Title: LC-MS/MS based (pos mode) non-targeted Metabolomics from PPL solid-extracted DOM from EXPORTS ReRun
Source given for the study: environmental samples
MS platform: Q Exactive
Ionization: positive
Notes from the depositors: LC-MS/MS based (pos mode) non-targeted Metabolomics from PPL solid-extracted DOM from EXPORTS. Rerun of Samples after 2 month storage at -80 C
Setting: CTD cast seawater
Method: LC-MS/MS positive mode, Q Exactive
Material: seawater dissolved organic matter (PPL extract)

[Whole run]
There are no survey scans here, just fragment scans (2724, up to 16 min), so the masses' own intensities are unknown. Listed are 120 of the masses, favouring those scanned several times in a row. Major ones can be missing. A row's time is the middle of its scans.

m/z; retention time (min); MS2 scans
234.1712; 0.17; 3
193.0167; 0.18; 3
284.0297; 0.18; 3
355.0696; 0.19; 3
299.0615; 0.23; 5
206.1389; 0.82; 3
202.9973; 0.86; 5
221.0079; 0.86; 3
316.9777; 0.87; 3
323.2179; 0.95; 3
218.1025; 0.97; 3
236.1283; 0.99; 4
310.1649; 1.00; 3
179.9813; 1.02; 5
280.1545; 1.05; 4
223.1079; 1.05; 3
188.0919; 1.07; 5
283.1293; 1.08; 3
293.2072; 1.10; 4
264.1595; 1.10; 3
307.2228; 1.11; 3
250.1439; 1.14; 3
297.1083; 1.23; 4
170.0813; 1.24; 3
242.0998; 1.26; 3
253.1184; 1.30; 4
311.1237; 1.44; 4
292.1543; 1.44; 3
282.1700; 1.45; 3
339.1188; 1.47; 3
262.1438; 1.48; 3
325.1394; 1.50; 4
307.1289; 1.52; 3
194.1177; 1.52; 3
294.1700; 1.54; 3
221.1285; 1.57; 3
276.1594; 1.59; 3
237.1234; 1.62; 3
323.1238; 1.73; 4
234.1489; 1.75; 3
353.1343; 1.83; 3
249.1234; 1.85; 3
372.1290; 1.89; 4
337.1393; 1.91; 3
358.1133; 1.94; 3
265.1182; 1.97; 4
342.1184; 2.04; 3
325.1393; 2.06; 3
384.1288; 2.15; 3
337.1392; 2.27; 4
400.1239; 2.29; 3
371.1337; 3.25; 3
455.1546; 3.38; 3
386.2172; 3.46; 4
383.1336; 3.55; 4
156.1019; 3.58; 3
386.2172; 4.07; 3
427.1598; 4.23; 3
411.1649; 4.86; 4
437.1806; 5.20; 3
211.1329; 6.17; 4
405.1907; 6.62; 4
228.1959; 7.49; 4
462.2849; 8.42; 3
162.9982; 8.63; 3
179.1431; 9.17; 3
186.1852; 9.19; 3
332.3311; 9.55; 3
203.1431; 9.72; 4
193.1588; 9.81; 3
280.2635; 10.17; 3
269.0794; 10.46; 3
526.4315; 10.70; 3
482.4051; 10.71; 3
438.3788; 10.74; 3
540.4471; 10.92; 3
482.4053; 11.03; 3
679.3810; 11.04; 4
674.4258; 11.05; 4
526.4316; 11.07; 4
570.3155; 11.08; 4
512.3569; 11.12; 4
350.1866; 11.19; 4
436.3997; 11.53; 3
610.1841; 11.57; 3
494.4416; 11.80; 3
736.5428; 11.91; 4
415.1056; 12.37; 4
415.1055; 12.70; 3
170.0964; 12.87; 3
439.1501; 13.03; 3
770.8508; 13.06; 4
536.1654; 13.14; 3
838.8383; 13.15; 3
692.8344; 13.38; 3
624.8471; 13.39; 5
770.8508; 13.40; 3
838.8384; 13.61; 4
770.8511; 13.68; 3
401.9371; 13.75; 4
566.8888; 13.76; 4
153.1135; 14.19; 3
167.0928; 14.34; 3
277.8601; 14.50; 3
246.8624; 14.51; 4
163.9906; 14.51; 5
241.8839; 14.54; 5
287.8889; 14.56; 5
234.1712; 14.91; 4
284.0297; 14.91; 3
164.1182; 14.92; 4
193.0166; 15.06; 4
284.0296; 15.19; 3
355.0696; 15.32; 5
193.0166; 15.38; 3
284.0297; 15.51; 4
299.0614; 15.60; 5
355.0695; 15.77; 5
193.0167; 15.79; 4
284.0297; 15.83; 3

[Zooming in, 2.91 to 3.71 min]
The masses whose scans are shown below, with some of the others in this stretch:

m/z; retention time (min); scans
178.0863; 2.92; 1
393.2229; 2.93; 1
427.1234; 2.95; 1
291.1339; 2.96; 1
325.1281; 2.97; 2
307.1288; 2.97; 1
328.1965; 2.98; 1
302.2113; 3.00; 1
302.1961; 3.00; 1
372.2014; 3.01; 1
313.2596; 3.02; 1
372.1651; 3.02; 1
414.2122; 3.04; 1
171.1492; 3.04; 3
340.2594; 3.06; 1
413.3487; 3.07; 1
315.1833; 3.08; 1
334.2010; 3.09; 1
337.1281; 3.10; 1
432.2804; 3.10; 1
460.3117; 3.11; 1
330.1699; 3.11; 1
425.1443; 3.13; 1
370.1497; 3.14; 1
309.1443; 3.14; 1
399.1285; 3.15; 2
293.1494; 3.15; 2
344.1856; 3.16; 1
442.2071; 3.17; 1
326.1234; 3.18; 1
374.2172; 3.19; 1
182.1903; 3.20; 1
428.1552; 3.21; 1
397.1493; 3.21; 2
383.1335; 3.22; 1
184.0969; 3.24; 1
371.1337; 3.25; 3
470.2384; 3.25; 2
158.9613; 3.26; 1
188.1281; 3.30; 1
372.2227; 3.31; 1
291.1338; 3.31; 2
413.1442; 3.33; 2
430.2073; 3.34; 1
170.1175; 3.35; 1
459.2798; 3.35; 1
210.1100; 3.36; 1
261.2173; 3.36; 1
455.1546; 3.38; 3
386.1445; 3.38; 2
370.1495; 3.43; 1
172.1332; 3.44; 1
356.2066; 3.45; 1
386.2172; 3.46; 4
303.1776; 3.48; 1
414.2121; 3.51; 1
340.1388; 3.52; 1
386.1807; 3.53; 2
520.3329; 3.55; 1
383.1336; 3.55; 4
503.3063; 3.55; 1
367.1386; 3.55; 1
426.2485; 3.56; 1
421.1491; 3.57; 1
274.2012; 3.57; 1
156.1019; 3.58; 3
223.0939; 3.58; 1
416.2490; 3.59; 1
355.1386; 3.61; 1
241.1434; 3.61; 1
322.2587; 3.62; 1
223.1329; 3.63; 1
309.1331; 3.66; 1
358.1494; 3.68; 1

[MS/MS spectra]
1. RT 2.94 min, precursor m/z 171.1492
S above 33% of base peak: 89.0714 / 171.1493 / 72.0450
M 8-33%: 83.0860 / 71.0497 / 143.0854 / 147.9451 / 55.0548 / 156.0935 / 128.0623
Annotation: Tentatively 3-Cyclohexyl-1,1-dimethylurea, CN(C)C(=O)NC1CCCCC1 or a related isomer (C9H18N2O, [M+H]+). Estimated probability 0.53.
Structure candidates for C9H18N2O [M+H]+, most likely first: 3-Cyclohexyl-1,1-dimethylurea, CN(C)C(=O)NC1CCCCC1 (49%) | not listed (51%)

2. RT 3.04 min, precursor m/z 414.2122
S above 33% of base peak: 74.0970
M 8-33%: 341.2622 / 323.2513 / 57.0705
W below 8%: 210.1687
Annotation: Tentative composition C20H32NO8+. Estimated probability 0.51.

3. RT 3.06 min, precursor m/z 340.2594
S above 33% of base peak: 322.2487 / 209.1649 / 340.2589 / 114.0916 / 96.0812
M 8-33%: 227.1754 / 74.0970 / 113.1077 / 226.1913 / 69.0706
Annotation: The ion is C18H34N3O3+. Estimated probability 0.99. Likely class: Lactams.

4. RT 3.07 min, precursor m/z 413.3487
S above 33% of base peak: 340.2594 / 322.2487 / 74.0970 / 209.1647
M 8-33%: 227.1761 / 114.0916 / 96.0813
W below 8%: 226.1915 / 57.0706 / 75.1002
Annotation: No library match. No formula scored well. Fragments with one fitting formula: 114.0916 C6H12NO+, 96.0813 C6H10N+, 74.0970 C4H12N+.

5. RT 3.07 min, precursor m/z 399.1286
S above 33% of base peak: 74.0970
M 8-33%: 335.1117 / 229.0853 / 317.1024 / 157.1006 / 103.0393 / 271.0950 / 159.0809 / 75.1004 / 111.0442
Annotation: Tentative composition C18H23O10+. A better scan would help confirm this. Some main peaks are unassigned, so the spectrum may be mixed.

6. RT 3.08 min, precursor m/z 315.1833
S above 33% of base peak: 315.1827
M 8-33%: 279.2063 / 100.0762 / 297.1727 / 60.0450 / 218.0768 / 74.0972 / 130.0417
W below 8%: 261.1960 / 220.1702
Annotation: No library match. No formula scored well. Mass differences fit H2O to 297.1727, HCl to 279.2063. Fragments with one fitting formula: 100.0762 C5H10NO+, 60.0450 C2H6NO+.

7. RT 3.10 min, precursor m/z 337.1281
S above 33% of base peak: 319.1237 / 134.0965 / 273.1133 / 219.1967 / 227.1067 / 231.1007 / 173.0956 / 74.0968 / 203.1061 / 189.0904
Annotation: Tentative composition C17H21O7+. A better scan would help confirm this.

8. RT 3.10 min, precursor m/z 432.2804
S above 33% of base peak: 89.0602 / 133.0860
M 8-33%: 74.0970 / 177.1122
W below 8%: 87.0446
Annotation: Likely Nonaethylene glycol, OCCOCCOCCOCCOCCOCCOCCOCCOCCO (C18H38O10, [M+NH4]+). Estimated probability 0.87. Likely class: Organooxygen compounds.
Structure candidates for C18H38O10 [M+NH4]+, most likely first: Nonaethylene glycol, OCCOCCOCCOCCOCCOCCOCCOCCOCCO (87%) | not listed (13%)

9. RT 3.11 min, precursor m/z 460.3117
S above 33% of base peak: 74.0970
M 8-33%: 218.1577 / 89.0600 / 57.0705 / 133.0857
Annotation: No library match. No formula scored well. Fragments with one fitting formula: 89.0600 C4H9O2+, 74.0970 C4H12N+, 57.0705 C4H9+.

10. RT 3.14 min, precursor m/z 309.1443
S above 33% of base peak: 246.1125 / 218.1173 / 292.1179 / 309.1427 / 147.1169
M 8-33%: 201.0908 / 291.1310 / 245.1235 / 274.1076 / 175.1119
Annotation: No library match. No formula scored well. Mass differences fit NH3 to 292.1179, H2O + NH3 to 274.1076. Fragments with one fitting formula: 147.1169 C11H15+.

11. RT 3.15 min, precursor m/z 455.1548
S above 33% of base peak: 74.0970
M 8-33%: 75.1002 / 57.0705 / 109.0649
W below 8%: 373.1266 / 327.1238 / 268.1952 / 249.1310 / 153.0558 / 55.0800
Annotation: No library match. No formula scored well. Fragments with one fitting formula: 109.0649 C7H9O+, 74.0970 C4H12N+, 57.0705 C4H9+.

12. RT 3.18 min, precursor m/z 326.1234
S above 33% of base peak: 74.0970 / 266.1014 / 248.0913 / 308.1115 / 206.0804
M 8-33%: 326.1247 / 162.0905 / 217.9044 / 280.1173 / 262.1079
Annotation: C15H20NO7+; most likely C15H19NO7 as [M+H]+. No structure assigned.

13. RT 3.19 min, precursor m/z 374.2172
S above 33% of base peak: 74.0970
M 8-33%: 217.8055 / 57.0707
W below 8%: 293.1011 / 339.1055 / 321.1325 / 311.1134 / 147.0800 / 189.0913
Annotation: Tentative composition C18H32NO7+. Estimated probability 0.54.

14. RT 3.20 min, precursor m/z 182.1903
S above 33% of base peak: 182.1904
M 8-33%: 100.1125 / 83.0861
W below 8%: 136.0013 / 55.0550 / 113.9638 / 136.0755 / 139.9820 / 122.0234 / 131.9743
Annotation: The ion is C12H24N+. A better scan would help confirm this. Estimated probability 0.98.

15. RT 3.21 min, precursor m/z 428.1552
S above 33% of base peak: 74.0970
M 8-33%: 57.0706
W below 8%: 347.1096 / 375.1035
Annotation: Tentative composition C19H26NO10+. Another ion of the same compound would help confirm this. Estimated probability 0.81.

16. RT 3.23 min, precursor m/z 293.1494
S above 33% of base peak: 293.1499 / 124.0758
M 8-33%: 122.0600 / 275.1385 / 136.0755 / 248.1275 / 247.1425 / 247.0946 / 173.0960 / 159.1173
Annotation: C15H21N2O4+; most likely C15H20N2O4 as [M+H]+. No structure assigned. Estimated probability 0.81.

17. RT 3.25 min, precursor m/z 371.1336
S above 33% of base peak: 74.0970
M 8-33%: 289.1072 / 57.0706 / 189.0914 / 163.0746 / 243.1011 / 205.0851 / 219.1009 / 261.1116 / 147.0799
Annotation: Tentative composition C17H23O9+. Estimated probability 0.81.

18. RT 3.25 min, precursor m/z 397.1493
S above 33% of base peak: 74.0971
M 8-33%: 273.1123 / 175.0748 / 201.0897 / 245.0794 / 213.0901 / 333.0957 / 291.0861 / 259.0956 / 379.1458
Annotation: The ion is C19H25O9+. A better scan would help confirm this.

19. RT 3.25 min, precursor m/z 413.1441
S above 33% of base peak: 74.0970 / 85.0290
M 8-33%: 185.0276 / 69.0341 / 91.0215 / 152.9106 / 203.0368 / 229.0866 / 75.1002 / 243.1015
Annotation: Tentative composition C19H25O10+. Some main peaks are unassigned, so the spectrum may be mixed.

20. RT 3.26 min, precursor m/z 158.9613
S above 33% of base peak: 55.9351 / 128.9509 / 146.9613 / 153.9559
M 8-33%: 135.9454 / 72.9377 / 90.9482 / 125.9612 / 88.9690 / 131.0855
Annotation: Reads as salt cluster ion. Estimated probability 0.80.

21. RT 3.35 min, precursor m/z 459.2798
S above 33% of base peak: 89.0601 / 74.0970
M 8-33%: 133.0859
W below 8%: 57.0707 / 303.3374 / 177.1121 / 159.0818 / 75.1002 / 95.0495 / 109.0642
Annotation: Likely decaethylene glycol, OCCOCCOCCOCCOCCOCCOCCOCCOCCOCCO (C20H42O11, [M+H]+). Estimated probability 0.84.
Structure candidates for C20H42O11 [M+H]+, most likely first: decaethylene glycol, OCCOCCOCCOCCOCCOCCOCCOCCOCCOCCO (84%) | not listed (16%)

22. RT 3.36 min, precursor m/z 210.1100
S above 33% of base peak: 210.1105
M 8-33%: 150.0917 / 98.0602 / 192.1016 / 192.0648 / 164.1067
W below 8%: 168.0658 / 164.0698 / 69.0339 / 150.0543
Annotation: The ion is C9H17NNaO3+. Another ion of the same compound would help confirm this.

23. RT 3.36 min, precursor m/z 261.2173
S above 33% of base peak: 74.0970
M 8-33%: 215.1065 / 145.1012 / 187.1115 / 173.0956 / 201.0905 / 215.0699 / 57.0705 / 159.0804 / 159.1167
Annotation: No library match. Tentative formulas, best first: C13H29N2O3+, score 0.12. Fragments with one fitting formula: 74.0970 C4H12N+, 57.0705 C4H9+.

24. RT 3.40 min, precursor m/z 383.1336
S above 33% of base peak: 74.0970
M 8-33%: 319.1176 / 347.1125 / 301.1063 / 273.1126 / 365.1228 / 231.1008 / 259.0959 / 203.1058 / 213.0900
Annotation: The ion is C18H23O9+. A better scan would help confirm this.

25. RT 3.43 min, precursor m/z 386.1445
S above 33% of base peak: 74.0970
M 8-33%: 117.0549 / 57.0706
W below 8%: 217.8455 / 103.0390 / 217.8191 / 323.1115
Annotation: Tentative composition C17H24NO9+. A better scan would help confirm this. Estimated probability 0.79.

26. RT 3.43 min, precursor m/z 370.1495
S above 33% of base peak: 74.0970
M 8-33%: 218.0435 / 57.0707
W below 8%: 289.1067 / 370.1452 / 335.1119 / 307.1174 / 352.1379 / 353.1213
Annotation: Tentative composition C17H24NO8+. Estimated probability 0.81.

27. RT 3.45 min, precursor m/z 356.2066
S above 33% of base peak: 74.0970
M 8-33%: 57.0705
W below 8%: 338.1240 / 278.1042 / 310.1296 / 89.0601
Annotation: Tentative composition C18H30NO6+. Estimated probability 0.51.

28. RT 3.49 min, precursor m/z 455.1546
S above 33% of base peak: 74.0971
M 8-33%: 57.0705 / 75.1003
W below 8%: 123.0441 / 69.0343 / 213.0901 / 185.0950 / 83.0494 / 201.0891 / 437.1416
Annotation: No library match. No formula scored well. Fragments with one fitting formula: 123.0441 C7H7O2+, 83.0494 C5H7O+, 74.0971 C4H12N+, 57.0705 C4H9+.

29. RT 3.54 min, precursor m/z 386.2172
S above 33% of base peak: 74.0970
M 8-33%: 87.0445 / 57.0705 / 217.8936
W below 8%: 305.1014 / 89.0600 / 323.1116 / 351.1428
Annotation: Tentative composition C19H32NO7+. A better scan would help confirm this. Estimated probability 0.72.

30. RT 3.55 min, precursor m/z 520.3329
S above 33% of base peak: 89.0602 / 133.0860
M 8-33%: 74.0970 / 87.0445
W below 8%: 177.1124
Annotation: The ion is C22H50NO12+. Estimated probability 0.98. Likely class: Organooxygen compounds.

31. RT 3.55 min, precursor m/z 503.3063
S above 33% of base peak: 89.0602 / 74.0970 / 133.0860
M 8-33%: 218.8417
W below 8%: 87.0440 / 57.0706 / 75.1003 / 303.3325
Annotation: Tentatively undecaethylene glycol, OCCOCCOCCOCCOCCOCCOCCOCCOCCOCCOCCO (C22H46O12, [M+H]+). Another ion of the same compound would help confirm this. Estimated probability 0.56.

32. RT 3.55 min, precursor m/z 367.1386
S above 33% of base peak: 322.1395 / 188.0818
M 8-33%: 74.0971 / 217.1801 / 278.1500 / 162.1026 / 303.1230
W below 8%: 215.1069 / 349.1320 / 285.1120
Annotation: The ion is C18H23O8+. A better scan would help confirm this.

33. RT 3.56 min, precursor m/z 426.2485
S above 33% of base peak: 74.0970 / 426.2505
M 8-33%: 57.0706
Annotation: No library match. Tentative formulas, best first: C22H36NO7+, score 0.85. Fragments with one fitting formula: 74.0970 C4H12N+.

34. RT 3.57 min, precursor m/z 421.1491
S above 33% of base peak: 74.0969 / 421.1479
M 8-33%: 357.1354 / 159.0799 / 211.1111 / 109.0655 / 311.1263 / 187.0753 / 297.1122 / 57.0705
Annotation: Tentative composition C21H25O9+. Estimated probability 0.87.

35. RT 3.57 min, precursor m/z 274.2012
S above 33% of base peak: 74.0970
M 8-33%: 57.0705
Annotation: The ion is C14H28NO4+. A better scan would help confirm this. Estimated probability 0.98.

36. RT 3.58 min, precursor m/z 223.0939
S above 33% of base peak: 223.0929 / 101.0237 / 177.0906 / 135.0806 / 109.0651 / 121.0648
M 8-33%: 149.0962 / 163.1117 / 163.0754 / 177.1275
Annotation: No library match. No formula scored well. Fragments with one fitting formula: 109.0651 C7H9O+, 101.0237 C4H5O3+.

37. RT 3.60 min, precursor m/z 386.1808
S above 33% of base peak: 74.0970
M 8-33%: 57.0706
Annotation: Tentative composition C18H28NO8+. Estimated probability 0.90.

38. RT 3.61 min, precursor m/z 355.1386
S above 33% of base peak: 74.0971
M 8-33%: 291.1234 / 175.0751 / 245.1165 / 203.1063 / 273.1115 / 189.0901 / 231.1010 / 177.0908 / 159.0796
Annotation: C17H23O8+; most likely C17H22O8 as [M+H]+. No structure assigned. Estimated probability 0.94.

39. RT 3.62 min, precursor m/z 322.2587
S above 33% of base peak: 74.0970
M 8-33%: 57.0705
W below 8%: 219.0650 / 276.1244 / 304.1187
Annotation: Tentative composition C16H36NO5+. Estimated probability 0.77.

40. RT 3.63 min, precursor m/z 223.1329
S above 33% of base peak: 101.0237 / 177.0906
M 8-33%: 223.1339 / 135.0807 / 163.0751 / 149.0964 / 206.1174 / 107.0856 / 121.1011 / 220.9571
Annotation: The ion is C13H19O3+. Estimated probability 0.99.

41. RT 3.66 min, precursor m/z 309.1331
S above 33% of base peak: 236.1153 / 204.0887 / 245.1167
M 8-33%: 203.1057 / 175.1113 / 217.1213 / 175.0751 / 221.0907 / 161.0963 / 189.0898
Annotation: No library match. No formula scored well. Mass differences fit CH2O2 + H2O to 245.1167.

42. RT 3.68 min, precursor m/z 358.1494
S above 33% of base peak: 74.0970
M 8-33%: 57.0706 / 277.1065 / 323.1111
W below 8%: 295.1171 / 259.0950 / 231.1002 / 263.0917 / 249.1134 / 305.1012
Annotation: Tentative composition C16H24NO8+. Estimated probability 0.68.

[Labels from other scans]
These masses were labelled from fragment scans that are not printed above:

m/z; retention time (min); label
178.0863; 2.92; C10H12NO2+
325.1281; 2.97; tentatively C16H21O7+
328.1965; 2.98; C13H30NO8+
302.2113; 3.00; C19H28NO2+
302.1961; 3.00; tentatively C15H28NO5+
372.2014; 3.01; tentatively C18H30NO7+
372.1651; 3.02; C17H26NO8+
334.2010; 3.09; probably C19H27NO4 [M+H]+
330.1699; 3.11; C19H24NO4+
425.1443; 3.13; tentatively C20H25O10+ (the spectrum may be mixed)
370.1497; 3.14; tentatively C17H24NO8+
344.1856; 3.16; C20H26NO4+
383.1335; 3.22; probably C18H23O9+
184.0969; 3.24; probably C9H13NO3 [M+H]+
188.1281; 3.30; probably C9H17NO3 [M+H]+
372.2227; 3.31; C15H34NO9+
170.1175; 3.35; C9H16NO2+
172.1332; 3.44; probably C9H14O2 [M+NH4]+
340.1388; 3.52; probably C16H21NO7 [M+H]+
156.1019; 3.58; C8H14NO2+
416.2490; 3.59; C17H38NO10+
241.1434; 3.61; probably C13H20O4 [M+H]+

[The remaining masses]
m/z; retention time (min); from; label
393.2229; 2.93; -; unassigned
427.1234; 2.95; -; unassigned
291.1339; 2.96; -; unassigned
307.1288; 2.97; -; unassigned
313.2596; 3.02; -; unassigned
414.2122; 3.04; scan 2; tentatively C20H32NO8+
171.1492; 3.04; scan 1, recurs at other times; tentatively 3-Cyclohexyl-1,1-dimethylurea or an isomer, C9H18N2O [M+H]+ (perhaps background, or a peak's tail)
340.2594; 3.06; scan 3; C18H34N3O3+
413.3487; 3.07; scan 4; unassigned
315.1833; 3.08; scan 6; unassigned
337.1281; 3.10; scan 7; tentatively C17H21O7+
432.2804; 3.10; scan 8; likely Nonaethylene glycol, C18H38O10 [M+NH4]+, usually a lab contaminant
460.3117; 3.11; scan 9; unassigned
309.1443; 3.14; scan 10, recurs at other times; unassigned (perhaps background, or a peak's tail)
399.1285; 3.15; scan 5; tentatively C18H23O10+ (the spectrum may be mixed)
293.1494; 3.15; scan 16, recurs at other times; probably C15H20N2O4 [M+H]+ (perhaps background, or a peak's tail)
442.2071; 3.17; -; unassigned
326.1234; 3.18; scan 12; probably C15H19NO7 [M+H]+
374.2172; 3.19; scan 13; tentatively C18H32NO7+
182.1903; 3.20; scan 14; probably C12H24N+
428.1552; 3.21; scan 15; tentatively C19H26NO10+
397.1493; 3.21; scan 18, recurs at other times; probably C19H25O9+ (perhaps background, or a peak's tail)
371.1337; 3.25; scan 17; tentatively C17H23O9+
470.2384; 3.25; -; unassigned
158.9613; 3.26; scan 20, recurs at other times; probably a salt cluster ion (perhaps background, or a peak's tail)
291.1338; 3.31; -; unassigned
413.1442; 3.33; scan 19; tentatively C19H25O10+ (the spectrum may be mixed)
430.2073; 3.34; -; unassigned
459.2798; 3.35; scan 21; likely decaethylene glycol, C20H42O11 [M+H]+, usually a lab contaminant
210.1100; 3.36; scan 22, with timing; probably [M+Na]+ of the molecule that gives 188.1281 (C9H17NO3)
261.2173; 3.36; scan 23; unassigned
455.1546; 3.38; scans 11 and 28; unassigned
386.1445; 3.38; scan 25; tentatively C17H24NO9+
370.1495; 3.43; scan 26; tentatively C17H24NO8+
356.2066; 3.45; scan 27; tentatively C18H30NO6+
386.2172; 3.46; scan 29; tentatively C19H32NO7+
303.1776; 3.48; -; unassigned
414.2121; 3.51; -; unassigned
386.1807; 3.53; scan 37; tentatively C18H28NO8+
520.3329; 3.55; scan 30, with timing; probably [M+NH4]+ of the molecule that gives 503.3063 (tentatively undecaethylene glycol), usually a lab contaminant
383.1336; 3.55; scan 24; probably C18H23O9+
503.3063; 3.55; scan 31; tentatively undecaethylene glycol, C22H46O12 [M+H]+, usually a lab contaminant
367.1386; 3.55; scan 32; probably C18H23O8+
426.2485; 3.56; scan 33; unassigned
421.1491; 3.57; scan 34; tentatively C21H25O9+
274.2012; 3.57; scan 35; probably C14H28NO4+
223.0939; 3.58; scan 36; unassigned
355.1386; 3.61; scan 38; probably C17H22O8 [M+H]+
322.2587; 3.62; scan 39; tentatively C16H36NO5+
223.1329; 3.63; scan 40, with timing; probably [M+H-H2O]+ of the molecule that gives 241.1434 (C13H20O4)
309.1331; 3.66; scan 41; unassigned
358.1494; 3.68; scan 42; tentatively C16H24NO8+

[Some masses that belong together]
- At 3.30 min, 2 masses probably come from one molecule, C9H17NO3: 188.1281 [M+H]+ and 210.1100 [M+Na]+.
- At 3.55 min, 2 masses probably come from one molecule, tentatively undecaethylene glycol (C22H46O12), usually a lab contaminant: 503.3063 [M+H]+ and 520.3329 [M+NH4]+.
- At 3.61 min, 2 masses probably come from one molecule, C13H20O4: 241.1434 [M+H]+ and 223.1329 [M+H-H2O]+.